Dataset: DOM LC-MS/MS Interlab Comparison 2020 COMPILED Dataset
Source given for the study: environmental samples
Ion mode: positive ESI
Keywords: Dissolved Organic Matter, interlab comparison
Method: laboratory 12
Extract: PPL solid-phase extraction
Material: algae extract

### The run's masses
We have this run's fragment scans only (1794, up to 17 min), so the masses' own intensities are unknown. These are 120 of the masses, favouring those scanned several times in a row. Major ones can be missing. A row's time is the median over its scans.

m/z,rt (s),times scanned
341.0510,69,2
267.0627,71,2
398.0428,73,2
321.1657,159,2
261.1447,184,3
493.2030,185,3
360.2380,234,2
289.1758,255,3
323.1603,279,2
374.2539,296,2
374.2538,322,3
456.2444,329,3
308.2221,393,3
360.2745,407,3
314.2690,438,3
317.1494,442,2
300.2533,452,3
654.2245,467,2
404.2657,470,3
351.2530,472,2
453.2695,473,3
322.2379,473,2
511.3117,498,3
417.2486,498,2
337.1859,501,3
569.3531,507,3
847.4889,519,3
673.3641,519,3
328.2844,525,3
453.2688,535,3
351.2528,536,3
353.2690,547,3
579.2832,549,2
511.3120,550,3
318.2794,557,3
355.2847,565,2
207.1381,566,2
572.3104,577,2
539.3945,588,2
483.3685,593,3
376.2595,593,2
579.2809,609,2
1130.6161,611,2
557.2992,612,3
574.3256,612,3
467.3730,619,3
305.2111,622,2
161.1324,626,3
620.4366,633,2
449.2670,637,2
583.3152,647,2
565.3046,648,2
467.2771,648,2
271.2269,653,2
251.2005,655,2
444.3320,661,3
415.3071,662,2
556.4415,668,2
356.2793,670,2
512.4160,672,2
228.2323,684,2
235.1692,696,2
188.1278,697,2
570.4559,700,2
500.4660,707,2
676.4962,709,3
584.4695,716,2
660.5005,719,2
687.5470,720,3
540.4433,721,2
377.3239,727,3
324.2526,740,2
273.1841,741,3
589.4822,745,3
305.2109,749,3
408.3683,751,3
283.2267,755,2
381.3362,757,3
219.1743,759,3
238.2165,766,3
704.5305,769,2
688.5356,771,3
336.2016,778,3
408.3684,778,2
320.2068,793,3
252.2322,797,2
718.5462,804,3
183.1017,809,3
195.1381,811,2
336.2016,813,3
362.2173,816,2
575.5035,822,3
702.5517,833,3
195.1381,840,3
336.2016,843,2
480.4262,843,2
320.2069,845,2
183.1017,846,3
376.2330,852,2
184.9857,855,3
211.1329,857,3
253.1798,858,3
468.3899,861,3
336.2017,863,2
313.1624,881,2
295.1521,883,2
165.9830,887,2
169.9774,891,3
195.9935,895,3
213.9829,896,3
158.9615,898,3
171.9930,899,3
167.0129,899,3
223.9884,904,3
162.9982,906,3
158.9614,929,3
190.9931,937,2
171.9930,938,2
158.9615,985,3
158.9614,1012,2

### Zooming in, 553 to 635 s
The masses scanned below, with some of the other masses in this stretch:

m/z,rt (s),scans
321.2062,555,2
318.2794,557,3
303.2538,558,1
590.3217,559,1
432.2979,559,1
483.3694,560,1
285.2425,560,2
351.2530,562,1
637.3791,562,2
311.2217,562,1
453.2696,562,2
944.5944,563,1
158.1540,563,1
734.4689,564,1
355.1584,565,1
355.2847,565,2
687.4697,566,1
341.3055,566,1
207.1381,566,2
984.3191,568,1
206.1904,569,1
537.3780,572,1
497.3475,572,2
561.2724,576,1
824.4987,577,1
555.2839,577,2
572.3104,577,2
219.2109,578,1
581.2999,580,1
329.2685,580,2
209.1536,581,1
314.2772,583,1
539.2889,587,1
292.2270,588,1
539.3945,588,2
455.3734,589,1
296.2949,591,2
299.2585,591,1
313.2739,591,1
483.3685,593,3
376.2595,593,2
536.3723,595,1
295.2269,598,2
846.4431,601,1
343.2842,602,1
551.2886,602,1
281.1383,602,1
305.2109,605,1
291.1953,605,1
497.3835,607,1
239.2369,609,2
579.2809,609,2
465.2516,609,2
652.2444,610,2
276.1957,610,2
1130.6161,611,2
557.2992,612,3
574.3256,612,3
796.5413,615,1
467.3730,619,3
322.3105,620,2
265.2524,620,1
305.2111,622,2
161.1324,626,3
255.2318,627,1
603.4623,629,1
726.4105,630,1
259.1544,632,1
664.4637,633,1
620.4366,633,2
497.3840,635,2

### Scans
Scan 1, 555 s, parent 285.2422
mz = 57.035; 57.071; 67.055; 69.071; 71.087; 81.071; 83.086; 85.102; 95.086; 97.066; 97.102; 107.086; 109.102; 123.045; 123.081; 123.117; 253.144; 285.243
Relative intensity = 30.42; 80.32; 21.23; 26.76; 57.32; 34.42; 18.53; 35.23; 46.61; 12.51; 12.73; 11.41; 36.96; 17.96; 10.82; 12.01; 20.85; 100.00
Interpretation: A weak lead: MG 14:0, C17H34O4, [M+H-H2O]+. Confidence 0.64.
Peak formulas, by exact mass:
- m/z 57.035 C3H5O+
- m/z 57.071 C4H9+
- m/z 67.055 C5H7+
- m/z 69.071 C5H9+
- m/z 71.087 C5H11+
- m/z 81.071 C6H9+
- m/z 83.086 C6H11+
- m/z 85.102 C6H13+
- m/z 95.086 C7H11+ loss of C10H22O3
- m/z 97.066 C6H9O+ loss of C11H24O2
- m/z 97.102 C7H13+ loss of C10H20O3
- m/z 107.086 C8H11+
- m/z 109.102 C8H13+ loss of C9H20O3
- m/z 285.243 C17H33O3+ (precursor)

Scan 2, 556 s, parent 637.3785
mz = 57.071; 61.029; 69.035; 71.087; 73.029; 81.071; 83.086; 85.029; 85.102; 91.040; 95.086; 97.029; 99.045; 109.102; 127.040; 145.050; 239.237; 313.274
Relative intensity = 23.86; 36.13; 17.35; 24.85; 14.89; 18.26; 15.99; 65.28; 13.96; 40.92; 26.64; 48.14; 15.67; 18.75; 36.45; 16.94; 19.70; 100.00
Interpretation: The ion is C31H57O13+. Confidence 0.96.
Peak formulas, by exact mass:
- m/z 57.071 C4H9+
- m/z 61.029 C2H5O2+
- m/z 69.035 C4H5O+
- m/z 71.087 C5H11+
- m/z 73.029 C3H5O2+
- m/z 81.071 C6H9+
- m/z 83.086 C6H11+
- m/z 85.029 C4H5O2+
- m/z 85.102 C6H13+
- m/z 91.040 C3H7O3+
- m/z 95.086 C7H11+
- m/z 97.029 C5H5O2+
- m/z 99.045 C5H7O2+
- m/z 109.102 C8H13+
- m/z 127.040 C6H7O3+
- m/z 145.050 C6H9O4+

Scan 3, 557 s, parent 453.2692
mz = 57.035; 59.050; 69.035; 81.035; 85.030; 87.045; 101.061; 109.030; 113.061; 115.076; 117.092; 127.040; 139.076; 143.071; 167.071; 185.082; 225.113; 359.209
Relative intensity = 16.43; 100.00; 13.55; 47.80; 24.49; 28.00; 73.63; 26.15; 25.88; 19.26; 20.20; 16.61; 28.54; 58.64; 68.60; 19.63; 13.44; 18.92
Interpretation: C21H41O10+; most likely C21H40O10 as [M+H]+. No structure assigned. Confidence 0.77.
Peak formulas, by exact mass:
- m/z 57.035 C3H5O+
- m/z 59.050 C3H7O+
- m/z 69.035 C4H5O+
- m/z 81.035 C5H5O+
- m/z 85.030 C4H5O2+
- m/z 87.045 C4H7O2+
- m/z 101.061 C5H9O2+
- m/z 109.030 C6H5O2+
- m/z 113.061 C6H9O2+
- m/z 115.076 C6H11O2+
- m/z 117.092 C6H13O2+
- m/z 127.040 C6H7O3+
- m/z 139.076 C8H11O2+
- m/z 143.071 C7H11O3+
- m/z 167.071 C9H11O3+
- m/z 185.082 C9H13O4+
- m/z 225.113 C12H17O4+
- m/z 359.209 C18H31O7+

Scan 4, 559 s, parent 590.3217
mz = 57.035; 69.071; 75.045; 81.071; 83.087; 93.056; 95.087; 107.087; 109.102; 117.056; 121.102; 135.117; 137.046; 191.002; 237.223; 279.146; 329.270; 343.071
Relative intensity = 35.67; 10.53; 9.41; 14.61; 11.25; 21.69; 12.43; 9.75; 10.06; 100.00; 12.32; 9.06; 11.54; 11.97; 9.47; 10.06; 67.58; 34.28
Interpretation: C25H52NO12S+; most likely C25H48O12S as [M+NH4]+. No structure assigned. Confidence 0.90.
Peak formulas, by exact mass:
- m/z 57.035 C3H5O+
- m/z 69.071 C5H9+
- m/z 75.045 C3H7O2+
- m/z 81.071 C6H9+
- m/z 83.087 C6H11+
- m/z 93.056 C3H9O3+
- m/z 95.087 C7H11+
- m/z 107.087 C8H11+
- m/z 109.102 C8H13+
- m/z 117.056 C5H9O3+
- m/z 191.002 C6H7O5S+
- m/z 237.223 C16H29O+
- m/z 279.146 C12H23O7+
- m/z 329.270 C19H37O4+

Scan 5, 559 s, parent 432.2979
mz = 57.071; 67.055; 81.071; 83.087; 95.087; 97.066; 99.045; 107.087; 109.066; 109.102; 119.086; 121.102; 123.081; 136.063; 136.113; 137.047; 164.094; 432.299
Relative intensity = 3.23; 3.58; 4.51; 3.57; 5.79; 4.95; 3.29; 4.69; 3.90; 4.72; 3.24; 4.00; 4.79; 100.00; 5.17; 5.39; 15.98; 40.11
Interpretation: C23H38N5O3+; most likely C23H37N5O3 as [M+H]+. No structure assigned. Confidence 0.84.
Peak formulas, by exact mass:
- m/z 81.071 C6H9+
- m/z 95.087 C7H11+
- m/z 97.066 C6H9O+
- m/z 107.087 C8H11+
- m/z 109.102 C8H13+
- m/z 136.063 C5H6N5+
- m/z 136.113 C9H14N+
- m/z 137.047 C5H5N4O+
- m/z 164.094 C7H10N5+
- m/z 432.299 C23H38N5O3+ (precursor)
Chance of each structure for C23H37N5O3 [M+H]+:
- O=C(O)CCCCCCCCCCCCCCCCC(=O)Nc1ncnc2nc[nH]c12 (in silico) (0.14)
- 10-(6-aminopurin-9-yl)-8-oxooctadecanoic acid, CCCCCCCCC(CC(=O)CCCCCCC(=O)O)n1cnc2c(N)ncnc21 (0.11)
- 9-(6-aminopurin-9-yl)-8-oxooctadecanoic acid, CCCCCCCCCC(C(=O)CCCCCCC(=O)O)n1cnc2c(N)ncnc21 (0.07)
- other (0.68)

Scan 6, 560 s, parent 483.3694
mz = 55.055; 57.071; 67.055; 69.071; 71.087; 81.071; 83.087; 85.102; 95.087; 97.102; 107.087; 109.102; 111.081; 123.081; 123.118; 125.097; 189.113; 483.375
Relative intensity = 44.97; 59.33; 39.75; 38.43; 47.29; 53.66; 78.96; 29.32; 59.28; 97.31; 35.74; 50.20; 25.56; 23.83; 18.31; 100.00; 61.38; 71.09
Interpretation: Small ions: 111.081 C7H11O+, 109.102 C8H13+, 107.087 C8H11+, 97.102 C7H13+, 95.087 C7H11+, 85.102 C6H13+, 83.087 C6H11+, 81.071 C6H9+. Candidate ion formulas, none certain: C28H51O6+ 0.26. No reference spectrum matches.

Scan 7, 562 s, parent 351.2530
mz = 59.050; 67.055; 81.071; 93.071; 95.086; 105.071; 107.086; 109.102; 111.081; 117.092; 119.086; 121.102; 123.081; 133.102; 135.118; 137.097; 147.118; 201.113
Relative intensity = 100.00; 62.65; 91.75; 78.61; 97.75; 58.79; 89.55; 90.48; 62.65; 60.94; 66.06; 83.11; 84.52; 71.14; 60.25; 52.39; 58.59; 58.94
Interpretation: C21H35O4+; most likely C21H34O4 as [M+H]+. No structure assigned. Confidence 0.84.
Peak formulas, by exact mass:
- m/z 59.050 C3H7O+
- m/z 67.055 C5H7+
- m/z 81.071 C6H9+
- m/z 93.071 C7H9+
- m/z 95.086 C7H11+
- m/z 105.071 C8H9+
- m/z 107.086 C8H11+
- m/z 109.102 C8H13+
- m/z 111.081 C7H11O+
- m/z 117.092 C6H13O2+
- m/z 119.086 C9H11+
- m/z 147.118 C11H15+
- m/z 201.113 C10H17O4+ loss of C11H18

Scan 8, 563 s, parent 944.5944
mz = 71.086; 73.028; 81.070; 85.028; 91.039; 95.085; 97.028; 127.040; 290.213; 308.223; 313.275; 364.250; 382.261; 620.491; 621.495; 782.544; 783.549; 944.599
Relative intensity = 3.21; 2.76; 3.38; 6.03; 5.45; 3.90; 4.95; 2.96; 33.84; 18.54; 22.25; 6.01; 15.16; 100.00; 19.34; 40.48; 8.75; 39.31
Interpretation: Losses from the precursor: C6H10O5 to 782.544, C12H20O10 to 620.491. Formula: undetermined. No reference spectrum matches.

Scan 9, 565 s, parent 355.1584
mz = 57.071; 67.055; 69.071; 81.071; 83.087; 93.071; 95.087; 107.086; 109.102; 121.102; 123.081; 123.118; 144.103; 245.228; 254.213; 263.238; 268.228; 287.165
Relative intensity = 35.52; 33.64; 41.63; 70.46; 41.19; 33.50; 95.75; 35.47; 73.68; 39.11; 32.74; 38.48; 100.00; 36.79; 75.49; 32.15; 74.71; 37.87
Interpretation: Small ions: 144.103 C7H14NO2+, 109.102 C8H13+, 107.086 C8H11+, 95.087 C7H11+, 93.071 C7H9+, 83.087 C6H11+, 81.071 C6H9+, 69.071 C5H9+. Formula: undetermined. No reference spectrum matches.

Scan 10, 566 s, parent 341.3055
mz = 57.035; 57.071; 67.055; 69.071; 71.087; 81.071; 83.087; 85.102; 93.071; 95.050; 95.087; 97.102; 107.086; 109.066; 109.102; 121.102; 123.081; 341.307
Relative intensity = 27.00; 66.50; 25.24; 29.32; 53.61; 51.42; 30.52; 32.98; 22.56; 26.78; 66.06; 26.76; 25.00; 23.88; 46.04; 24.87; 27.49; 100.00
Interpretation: The ion is C21H41O3+. Confidence 1.00.
Peak formulas, by exact mass:
- m/z 57.035 C3H5O+
- m/z 57.071 C4H9+
- m/z 67.055 C5H7+
- m/z 69.071 C5H9+
- m/z 71.087 C5H11+
- m/z 81.071 C6H9+
- m/z 83.087 C6H11+
- m/z 85.102 C6H13+
- m/z 93.071 C7H9+
- m/z 95.050 C6H7O+
- m/z 95.087 C7H11+
- m/z 97.102 C7H13+
- m/z 107.086 C8H11+
- m/z 109.066 C7H9O+
- m/z 109.102 C8H13+
- m/z 341.307 C21H41O3+ (precursor)

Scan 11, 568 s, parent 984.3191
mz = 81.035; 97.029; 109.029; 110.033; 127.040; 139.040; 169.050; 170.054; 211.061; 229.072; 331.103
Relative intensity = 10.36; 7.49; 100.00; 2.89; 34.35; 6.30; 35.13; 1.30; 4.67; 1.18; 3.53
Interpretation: [M+NH4]+ of C40H54O27; a weak lead is CC(=O)OCC1OC(OC2C(OC(C)=O)C(COC(C)=O)OC(OC3C(OC(C)=O)OC(COC(C)=O)C(OC(C)=O)C3OC(C)=O)C2OC(C)=O)C(OC(C)=O)C(OC(C)=O)C1OC(C)=O or something close to it. Confidence 0.52. Class: Organooxygen compounds.
Peak formulas, by exact mass:
- m/z 81.035 C5H5O+
- m/z 97.029 C5H5O2+
- m/z 109.029 C6H5O2+
- m/z 127.040 C6H7O3+
- m/z 139.040 C7H7O3+
- m/z 169.050 C8H9O4+
- m/z 211.061 C10H11O5+

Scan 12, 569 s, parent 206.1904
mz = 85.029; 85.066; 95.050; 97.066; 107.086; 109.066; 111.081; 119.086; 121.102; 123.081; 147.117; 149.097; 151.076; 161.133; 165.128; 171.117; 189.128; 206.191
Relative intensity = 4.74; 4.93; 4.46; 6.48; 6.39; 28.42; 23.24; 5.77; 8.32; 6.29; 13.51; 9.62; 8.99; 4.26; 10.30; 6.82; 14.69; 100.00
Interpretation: Best ion formula, uncertain: C14H24N+.

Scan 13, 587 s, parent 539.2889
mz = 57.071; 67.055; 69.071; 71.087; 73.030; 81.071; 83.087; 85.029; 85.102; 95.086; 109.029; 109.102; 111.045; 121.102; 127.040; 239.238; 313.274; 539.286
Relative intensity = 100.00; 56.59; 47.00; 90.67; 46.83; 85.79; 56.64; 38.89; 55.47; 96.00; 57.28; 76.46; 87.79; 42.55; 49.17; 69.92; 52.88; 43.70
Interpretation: Best ion formula, uncertain: C25H47O10S+. This ion alone may not settle the call. Confidence 0.83.
Peak formulas, by exact mass:
- m/z 57.071 C4H9+
- m/z 67.055 C5H7+
- m/z 69.071 C5H9+
- m/z 71.087 C5H11+
- m/z 73.030 C3H5O2+
- m/z 81.071 C6H9+
- m/z 83.087 C6H11+
- m/z 85.029 C4H5O2+
- m/z 85.102 C6H13+
- m/z 95.086 C7H11+
- m/z 109.029 C6H5O2+
- m/z 109.102 C8H13+
- m/z 111.045 C6H7O2+
- m/z 127.040 C6H7O3+
- m/z 239.238 C16H31O+
- m/z 539.286 C25H47O10S+ (precursor)

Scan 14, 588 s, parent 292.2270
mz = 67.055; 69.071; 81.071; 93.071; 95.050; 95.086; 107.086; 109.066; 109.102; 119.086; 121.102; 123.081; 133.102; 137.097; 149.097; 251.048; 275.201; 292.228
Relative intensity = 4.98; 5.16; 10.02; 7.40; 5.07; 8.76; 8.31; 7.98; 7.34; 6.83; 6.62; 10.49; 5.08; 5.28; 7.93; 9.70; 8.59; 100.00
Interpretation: The ion is C18H30NO2+. Confidence 1.00.
Peak formulas, by exact mass:
- m/z 67.055 C5H7+
- m/z 69.071 C5H9+
- m/z 81.071 C6H9+
- m/z 93.071 C7H9+ loss of C11H21NO2
- m/z 95.050 C6H7O+ loss of C12H23NO
- m/z 95.086 C7H11+ loss of C11H19NO2
- m/z 107.086 C8H11+ loss of C10H19NO2
- m/z 109.066 C7H9O+ loss of C11H21NO
- m/z 109.102 C8H13+ loss of C10H17NO2
- m/z 119.086 C9H11+ loss of C9H19NO2
- m/z 149.097 C10H13O+ loss of C8H17NO
- m/z 292.228 C18H30NO2+ (precursor)

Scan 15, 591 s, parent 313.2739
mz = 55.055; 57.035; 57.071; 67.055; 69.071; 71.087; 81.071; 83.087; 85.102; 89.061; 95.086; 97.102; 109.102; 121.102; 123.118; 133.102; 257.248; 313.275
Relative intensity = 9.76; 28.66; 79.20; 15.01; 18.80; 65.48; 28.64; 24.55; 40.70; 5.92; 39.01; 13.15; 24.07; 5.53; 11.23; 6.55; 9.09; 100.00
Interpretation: Probably MG 16:0, C19H38O4, as [M+H-H2O]+. Confidence 0.83.
Peak formulas, by exact mass:
- m/z 55.055 C4H7+
- m/z 57.035 C3H5O+
- m/z 57.071 C4H9+
- m/z 67.055 C5H7+
- m/z 69.071 C5H9+
- m/z 71.087 C5H11+
- m/z 81.071 C6H9+
- m/z 83.087 C6H11+
- m/z 85.102 C6H13+
- m/z 95.086 C7H11+
- m/z 97.102 C7H13+
- m/z 109.102 C8H13+
- m/z 257.248 C16H33O2+ loss of C3H4O
- m/z 313.275 C19H37O3+ (precursor)

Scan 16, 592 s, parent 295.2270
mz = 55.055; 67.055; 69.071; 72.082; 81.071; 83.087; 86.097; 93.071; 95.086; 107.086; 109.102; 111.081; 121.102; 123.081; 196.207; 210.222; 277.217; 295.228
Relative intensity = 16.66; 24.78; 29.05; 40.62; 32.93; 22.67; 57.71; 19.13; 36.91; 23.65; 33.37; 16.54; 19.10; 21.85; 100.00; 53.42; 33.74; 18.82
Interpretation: Losses from the precursor: H2O to 277.217. Small ions: 111.081 C7H11O+, 109.102 C8H13+, 107.086 C8H11+, 95.086 C7H11+, 93.071 C7H9+, 86.097 C5H12N+, 83.087 C6H11+, 81.071 C6H9+, 72.082 C4H10N+, 69.071 C5H9+, 67.055 C5H7+. Often a marker: 86.097 (leucine or isoleucine immonium); isomers are possible. Formula: undetermined. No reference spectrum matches.

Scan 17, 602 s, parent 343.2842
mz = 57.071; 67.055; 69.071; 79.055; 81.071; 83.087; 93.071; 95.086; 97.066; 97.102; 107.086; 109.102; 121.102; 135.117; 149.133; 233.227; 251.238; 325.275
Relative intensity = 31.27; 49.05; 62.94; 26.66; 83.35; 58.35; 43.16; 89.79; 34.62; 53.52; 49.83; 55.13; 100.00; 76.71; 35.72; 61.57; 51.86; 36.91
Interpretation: [M+H]+ of MG 17:1, C20H38O4. Confidence 0.94.
Peak formulas, by exact mass:
- m/z 57.071 C4H9+
- m/z 67.055 C5H7+
- m/z 69.071 C5H9+
- m/z 79.055 C6H7+
- m/z 81.071 C6H9+
- m/z 83.087 C6H11+
- m/z 93.071 C7H9+
- m/z 95.086 C7H11+
- m/z 97.066 C6H9O+
- m/z 97.102 C7H13+
- m/z 107.086 C8H11+
- m/z 109.102 C8H13+
- m/z 149.133 C11H17+
- m/z 233.227 C17H29+
- m/z 251.238 C17H31O+ loss of C3H8O3
- m/z 325.275 C20H37O3+ loss of H2O

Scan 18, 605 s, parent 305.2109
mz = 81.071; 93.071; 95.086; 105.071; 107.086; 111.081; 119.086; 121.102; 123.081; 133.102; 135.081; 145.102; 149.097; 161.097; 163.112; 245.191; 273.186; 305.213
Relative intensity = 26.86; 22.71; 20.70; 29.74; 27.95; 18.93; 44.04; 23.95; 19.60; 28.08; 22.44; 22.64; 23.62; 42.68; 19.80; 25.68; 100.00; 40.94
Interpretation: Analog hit: Eremofortin B | CC(C)=C1CC2(C)C(=CC1=O)C1OC1C(O)C2C | [M+H]+ | delta +56.0626 | +C4H8. Likely C19H28O3, observed as [M+H]+. The scaffold is a hypothesis.
Peak formulas, by exact mass:
- m/z 81.071 C6H9+
- m/z 93.071 C7H9+
- m/z 95.086 C7H11+
- m/z 105.071 C8H9+
- m/z 107.086 C8H11+ loss of C11H18O3
- m/z 119.086 C9H11+ loss of C10H18O3
- m/z 135.081 C9H11O+ loss of C10H18O2
- m/z 145.102 C11H13+ loss of C8H16O3
- m/z 149.097 C10H13O+ loss of C9H16O2
- m/z 161.097 C11H13O+ loss of C8H16O2
- m/z 163.112 C11H15O+ loss of C8H14O2
- m/z 245.191 C17H25O+ loss of C2H4O2
- m/z 305.213 C19H29O3+ (precursor)

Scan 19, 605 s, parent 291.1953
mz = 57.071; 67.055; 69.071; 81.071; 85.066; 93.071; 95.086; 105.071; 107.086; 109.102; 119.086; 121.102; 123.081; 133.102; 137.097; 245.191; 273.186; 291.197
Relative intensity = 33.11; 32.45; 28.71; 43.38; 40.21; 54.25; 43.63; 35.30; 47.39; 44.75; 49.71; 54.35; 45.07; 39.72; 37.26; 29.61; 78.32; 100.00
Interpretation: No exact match. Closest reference: FA 18:3;O2 ([M+H-H2O]+ 293.2111), shifted by -2.0157 (-H2). That gives C18H27O3+. Treat the relationship as a lead only.
Peak formulas, by exact mass:
- m/z 67.055 C5H7+
- m/z 69.071 C5H9+
- m/z 81.071 C6H9+
- m/z 85.066 C5H9O+
- m/z 93.071 C7H9+ loss of C11H18O3
- m/z 95.086 C7H11+ loss of C11H16O3
- m/z 105.071 C8H9+ loss of C10H18O3
- m/z 107.086 C8H11+ loss of C10H16O3
- m/z 109.102 C8H13+ loss of C10H14O3
- m/z 119.086 C9H11+ loss of C9H16O3
- m/z 273.186 C18H25O2+ loss of H2O
- m/z 291.197 C18H27O3+ (precursor)

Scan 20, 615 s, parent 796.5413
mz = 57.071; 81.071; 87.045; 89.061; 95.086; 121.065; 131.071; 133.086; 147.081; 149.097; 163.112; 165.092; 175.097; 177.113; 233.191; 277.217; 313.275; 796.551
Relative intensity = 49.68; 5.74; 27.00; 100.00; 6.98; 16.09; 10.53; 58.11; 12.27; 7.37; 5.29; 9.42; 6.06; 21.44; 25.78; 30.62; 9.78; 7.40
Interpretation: C40H78NO14+; most likely C40H74O14 as [M+NH4]+. No structure assigned. Confidence 0.97. Class: Benzene and substituted derivatives.
Peak formulas, by exact mass:
- m/z 57.071 C4H9+
- m/z 81.071 C6H9+
- m/z 87.045 C4H7O2+
- m/z 89.061 C4H9O2+
- m/z 95.086 C7H11+
- m/z 121.065 C8H9O+
- m/z 131.071 C6H11O3+
- m/z 147.081 C10H11O+
- m/z 149.097 C10H13O+
- m/z 163.112 C11H15O+
- m/z 165.092 C10H13O2+
- m/z 175.097 C8H15O4+
- m/z 177.113 C8H17O4+
- m/z 233.191 C16H25O+
- m/z 277.217 C18H29O2+
- m/z 313.275 C19H37O3+
- m/z 796.551 C40H78NO14+ (precursor)
Chance of each structure for C40H74O14 [M+NH4]+:
- Triton X-100.13, CC(C)(C)CC(C)(C)c1ccc(OCCOCCOCCOCCOCCOCCOCCOCCOCCOCCOCCOCCOCCO)cc1 (0.48)
- CCCCCCCCc1ccc(OCCOCCOCCOCCOCCOCCOCCOCCOCCOCCOCCOCCOCCO)cc1 (0.15)
- other (0.37)

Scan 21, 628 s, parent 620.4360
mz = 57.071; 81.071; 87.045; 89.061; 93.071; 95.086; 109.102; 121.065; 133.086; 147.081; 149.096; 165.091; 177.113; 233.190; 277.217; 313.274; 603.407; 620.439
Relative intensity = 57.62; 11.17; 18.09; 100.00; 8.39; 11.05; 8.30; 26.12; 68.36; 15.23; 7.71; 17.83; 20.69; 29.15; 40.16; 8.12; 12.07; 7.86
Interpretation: C32H62NO10+; most likely C32H58O10 as [M+NH4]+. No structure assigned. Confidence 0.96.
Peak formulas, by exact mass:
- m/z 57.071 C4H9+
- m/z 81.071 C6H9+
- m/z 87.045 C4H7O2+
- m/z 89.061 C4H9O2+
- m/z 93.071 C7H9+
- m/z 95.086 C7H11+
- m/z 109.102 C8H13+
- m/z 121.065 C8H9O+
- m/z 147.081 C10H11O+
- m/z 149.096 C10H13O+
- m/z 165.091 C10H13O2+
- m/z 177.113 C8H17O4+
- m/z 620.439 C32H62NO10+ (precursor)
Chance of each structure for C32H58O10 [M+NH4]+:
- Igepal CA, CC(C)(C)CC(C)(C)c1ccc(OCCOCCOCCOCCOCCOCCOCCOCCOCCO)cc1 (0.48)
- CCCCCCCCc1ccc(OCCOCCOCCOCCOCCOCCOCCOCCOCCO)cc1 (0.10)
- other (0.42)

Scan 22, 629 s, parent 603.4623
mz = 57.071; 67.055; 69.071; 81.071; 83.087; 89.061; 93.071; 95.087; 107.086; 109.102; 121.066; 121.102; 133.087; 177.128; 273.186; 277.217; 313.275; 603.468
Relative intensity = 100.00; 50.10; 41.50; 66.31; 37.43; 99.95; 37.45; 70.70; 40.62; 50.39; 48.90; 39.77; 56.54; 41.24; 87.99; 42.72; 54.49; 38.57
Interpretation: The ion is C37H63O6+. Confidence 0.98.
Peak formulas, by exact mass:
- m/z 57.071 C4H9+
- m/z 67.055 C5H7+
- m/z 69.071 C5H9+
- m/z 81.071 C6H9+
- m/z 83.087 C6H11+
- m/z 93.071 C7H9+
- m/z 95.087 C7H11+
- m/z 107.086 C8H11+
- m/z 109.102 C8H13+
- m/z 121.066 C8H9O+
- m/z 177.128 C12H17O+
- m/z 273.186 C18H25O2+
- m/z 277.217 C18H29O2+
- m/z 313.275 C19H37O3+
- m/z 603.468 C37H63O6+ (precursor)

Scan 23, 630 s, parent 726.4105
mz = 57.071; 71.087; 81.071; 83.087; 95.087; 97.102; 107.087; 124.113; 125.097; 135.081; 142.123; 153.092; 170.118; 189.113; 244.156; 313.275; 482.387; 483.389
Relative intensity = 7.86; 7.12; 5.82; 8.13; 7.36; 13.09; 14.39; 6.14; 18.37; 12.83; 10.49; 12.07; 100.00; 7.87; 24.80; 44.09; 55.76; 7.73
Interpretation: Small ions: 142.123 C8H16NO+, 135.081 C9H11O+, 124.113 C8H14N+, 107.087 C8H11+, 97.102 C7H13+, 95.087 C7H11+, 83.087 C6H11+, 81.071 C6H9+. Candidate ion formulas, none certain: C30H64NO18+ 0.16. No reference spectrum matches.

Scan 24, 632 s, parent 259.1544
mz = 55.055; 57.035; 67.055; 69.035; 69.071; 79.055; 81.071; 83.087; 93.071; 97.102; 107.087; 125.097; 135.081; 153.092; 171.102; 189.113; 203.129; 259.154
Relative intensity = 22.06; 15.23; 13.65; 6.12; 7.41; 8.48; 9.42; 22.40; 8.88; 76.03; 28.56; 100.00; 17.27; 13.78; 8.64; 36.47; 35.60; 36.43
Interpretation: C13H23O5+; most likely C13H22O5 as [M+H]+. No structure assigned. Confidence 0.87. Class: Fatty Acyls.
Peak formulas, by exact mass:
- m/z 55.055 C4H7+
- m/z 57.035 C3H5O+
- m/z 67.055 C5H7+ loss of C8H16O5
- m/z 69.035 C4H5O+ loss of C9H18O4
- m/z 69.071 C5H9+ loss of C8H14O5
- m/z 79.055 C6H7+ loss of C7H16O5
- m/z 81.071 C6H9+ loss of C7H14O5
- m/z 83.087 C6H11+ loss of C7H12O5
- m/z 93.071 C7H9+ loss of C6H14O5
- m/z 97.102 C7H13+ loss of C6H10O5
- m/z 107.087 C8H11+ loss of C5H12O5
- m/z 135.081 C9H11O+
- m/z 153.092 C9H13O2+ loss of C4H10O3
- m/z 171.102 C9H15O3+ loss of C4H8O2
- m/z 189.113 C9H17O4+ loss of C4H6O
- m/z 203.129 C10H19O4+ loss of C3H4O
- m/z 259.154 C13H23O5+ (precursor)
Chance of each structure for C13H22O5 [M+H]+:
- COC(=O)CCCCCCCC(=O)OCC1CO1 (in silico) (0.05)
- 9-[(3-methyloxiran-2-yl)methoxy]-9-oxononanoic acid, CC1OC1COC(=O)CCCCCCCC(=O)O (0.04)
- 10-(oxiran-2-ylmethoxy)-10-oxodecanoic acid, O=C(O)CCCCCCCCC(=O)OCC1CO1 (0.03)
- other (0.88)

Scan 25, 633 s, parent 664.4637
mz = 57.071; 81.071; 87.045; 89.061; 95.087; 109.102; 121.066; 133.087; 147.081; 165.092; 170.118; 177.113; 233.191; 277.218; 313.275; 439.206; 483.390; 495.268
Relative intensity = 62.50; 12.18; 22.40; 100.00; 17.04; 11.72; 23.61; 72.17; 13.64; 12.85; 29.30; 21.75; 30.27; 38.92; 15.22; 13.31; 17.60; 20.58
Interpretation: Best ion formula, uncertain: C34H66NO11+. This scan alone may not settle the call. Confidence 0.77.
Peak formulas, by exact mass:
- m/z 57.071 C4H9+
- m/z 81.071 C6H9+
- m/z 87.045 C4H7O2+
- m/z 89.061 C4H9O2+
- m/z 95.087 C7H11+
- m/z 109.102 C8H13+
- m/z 121.066 C8H9O+
- m/z 147.081 C10H11O+
- m/z 165.092 C10H13O2+
- m/z 170.118 C9H16NO2+
- m/z 177.113 C8H17O4+
- m/z 233.191 C16H25O+
- m/z 277.218 C18H29O2+
- m/z 313.275 C19H37O3+

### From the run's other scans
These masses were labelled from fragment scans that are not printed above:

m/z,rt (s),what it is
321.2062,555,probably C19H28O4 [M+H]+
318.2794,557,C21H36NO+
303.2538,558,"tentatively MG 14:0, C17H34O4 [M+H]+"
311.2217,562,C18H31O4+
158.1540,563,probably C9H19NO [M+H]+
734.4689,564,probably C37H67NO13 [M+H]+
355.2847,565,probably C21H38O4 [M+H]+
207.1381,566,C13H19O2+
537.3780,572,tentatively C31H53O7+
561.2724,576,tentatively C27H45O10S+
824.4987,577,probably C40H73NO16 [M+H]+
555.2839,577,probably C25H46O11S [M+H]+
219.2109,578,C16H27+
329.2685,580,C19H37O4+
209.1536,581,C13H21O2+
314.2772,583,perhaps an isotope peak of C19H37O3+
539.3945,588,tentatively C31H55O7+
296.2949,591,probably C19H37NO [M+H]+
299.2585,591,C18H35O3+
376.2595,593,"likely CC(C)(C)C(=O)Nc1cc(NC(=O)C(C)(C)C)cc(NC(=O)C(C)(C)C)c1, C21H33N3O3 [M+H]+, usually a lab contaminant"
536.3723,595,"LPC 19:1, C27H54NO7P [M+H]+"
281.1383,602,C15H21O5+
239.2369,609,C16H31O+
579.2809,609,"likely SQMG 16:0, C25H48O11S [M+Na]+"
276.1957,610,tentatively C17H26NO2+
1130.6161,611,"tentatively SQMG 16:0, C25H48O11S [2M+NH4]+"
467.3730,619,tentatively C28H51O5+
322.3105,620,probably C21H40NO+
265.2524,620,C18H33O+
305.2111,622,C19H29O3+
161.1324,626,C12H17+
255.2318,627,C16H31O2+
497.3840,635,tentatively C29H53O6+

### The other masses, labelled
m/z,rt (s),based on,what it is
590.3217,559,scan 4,probably C25H48O12S [M+NH4]+
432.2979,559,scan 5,probably C23H37N5O3 [M+H]+
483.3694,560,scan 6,no label
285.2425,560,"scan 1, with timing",probably [M+H-H2O]+ of the molecule that gives 303.2538 (tentatively MG 14:0)
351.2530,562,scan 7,probably C21H34O4 [M+H]+
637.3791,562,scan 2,C31H57O13+
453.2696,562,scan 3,probably C21H40O10 [M+H]+
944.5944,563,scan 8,no label
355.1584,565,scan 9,no label
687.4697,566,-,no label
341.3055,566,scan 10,C21H41O3+
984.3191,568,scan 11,"tentatively CC(=O)OCC1OC(OC2C(OC(C)=O)C(COC(C)=O)OC(OC3C(OC(C)=O)OC(COC(C)=O)C(OC(C)=O)C3OC(C)=O)C2OC(C)=O)C(OC(C)=O)C(OC(C)=O)C1OC(C)=O or an isomer, C40H54O27 [M+NH4]+"
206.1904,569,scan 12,tentatively C14H24N+
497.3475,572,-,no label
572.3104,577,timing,probably [M+NH4]+ of the molecule that gives 555.2839 (C25H46O11S)
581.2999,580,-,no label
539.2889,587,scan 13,tentatively C25H47O10S+
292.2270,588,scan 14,C18H30NO2+
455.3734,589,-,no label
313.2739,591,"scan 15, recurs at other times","likely MG 16:0, C19H38O4 [M+H-H2O]+ (perhaps background, or a peak's tail)"
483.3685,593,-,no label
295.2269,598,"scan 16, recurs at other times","no label (perhaps background, or a peak's tail)"
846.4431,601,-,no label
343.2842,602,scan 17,"MG 17:1, C20H38O4 [M+H]+"
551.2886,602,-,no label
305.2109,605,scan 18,probably C19H28O3 [M+H]+
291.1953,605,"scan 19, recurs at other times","C18H27O3+ (perhaps background, or a peak's tail)"
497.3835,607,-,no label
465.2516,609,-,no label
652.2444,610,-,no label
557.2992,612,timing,probably [M+H]+ of the molecule that gives 579.2809 (likely SQMG 16:0)
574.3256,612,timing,probably [M+NH4]+ of the molecule that gives 579.2809 (likely SQMG 16:0)
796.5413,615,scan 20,"probably C40H74O14 [M+NH4]+, in a PEG-type series, so probably a contaminant"
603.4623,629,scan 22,C37H63O6+
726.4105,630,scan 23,no label
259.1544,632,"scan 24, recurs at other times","probably C13H22O5 [M+H]+ (perhaps background, or a peak's tail)"
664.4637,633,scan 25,"tentatively C34H66NO11+, in a PEG-type series, so probably a contaminant"
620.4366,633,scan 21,"probably C32H58O10 [M+NH4]+, in a PEG-type series, so probably a contaminant"

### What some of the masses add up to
- At 558 s, 2 masses probably come from one molecule, tentatively MG 14:0 (C17H34O4): 303.2538 [M+H]+ and 285.2425 [M+H-H2O]+.
- At 577 s, 2 masses probably come from one molecule, C25H46O11S: 555.2839 [M+H]+ and 572.3104 [M+NH4]+.
- At 609 s, 3 masses probably come from one molecule, likely SQMG 16:0 (C25H48O11S): 579.2809 [M+Na]+, 557.2992 [M+H]+ and 574.3256 [M+NH4]+.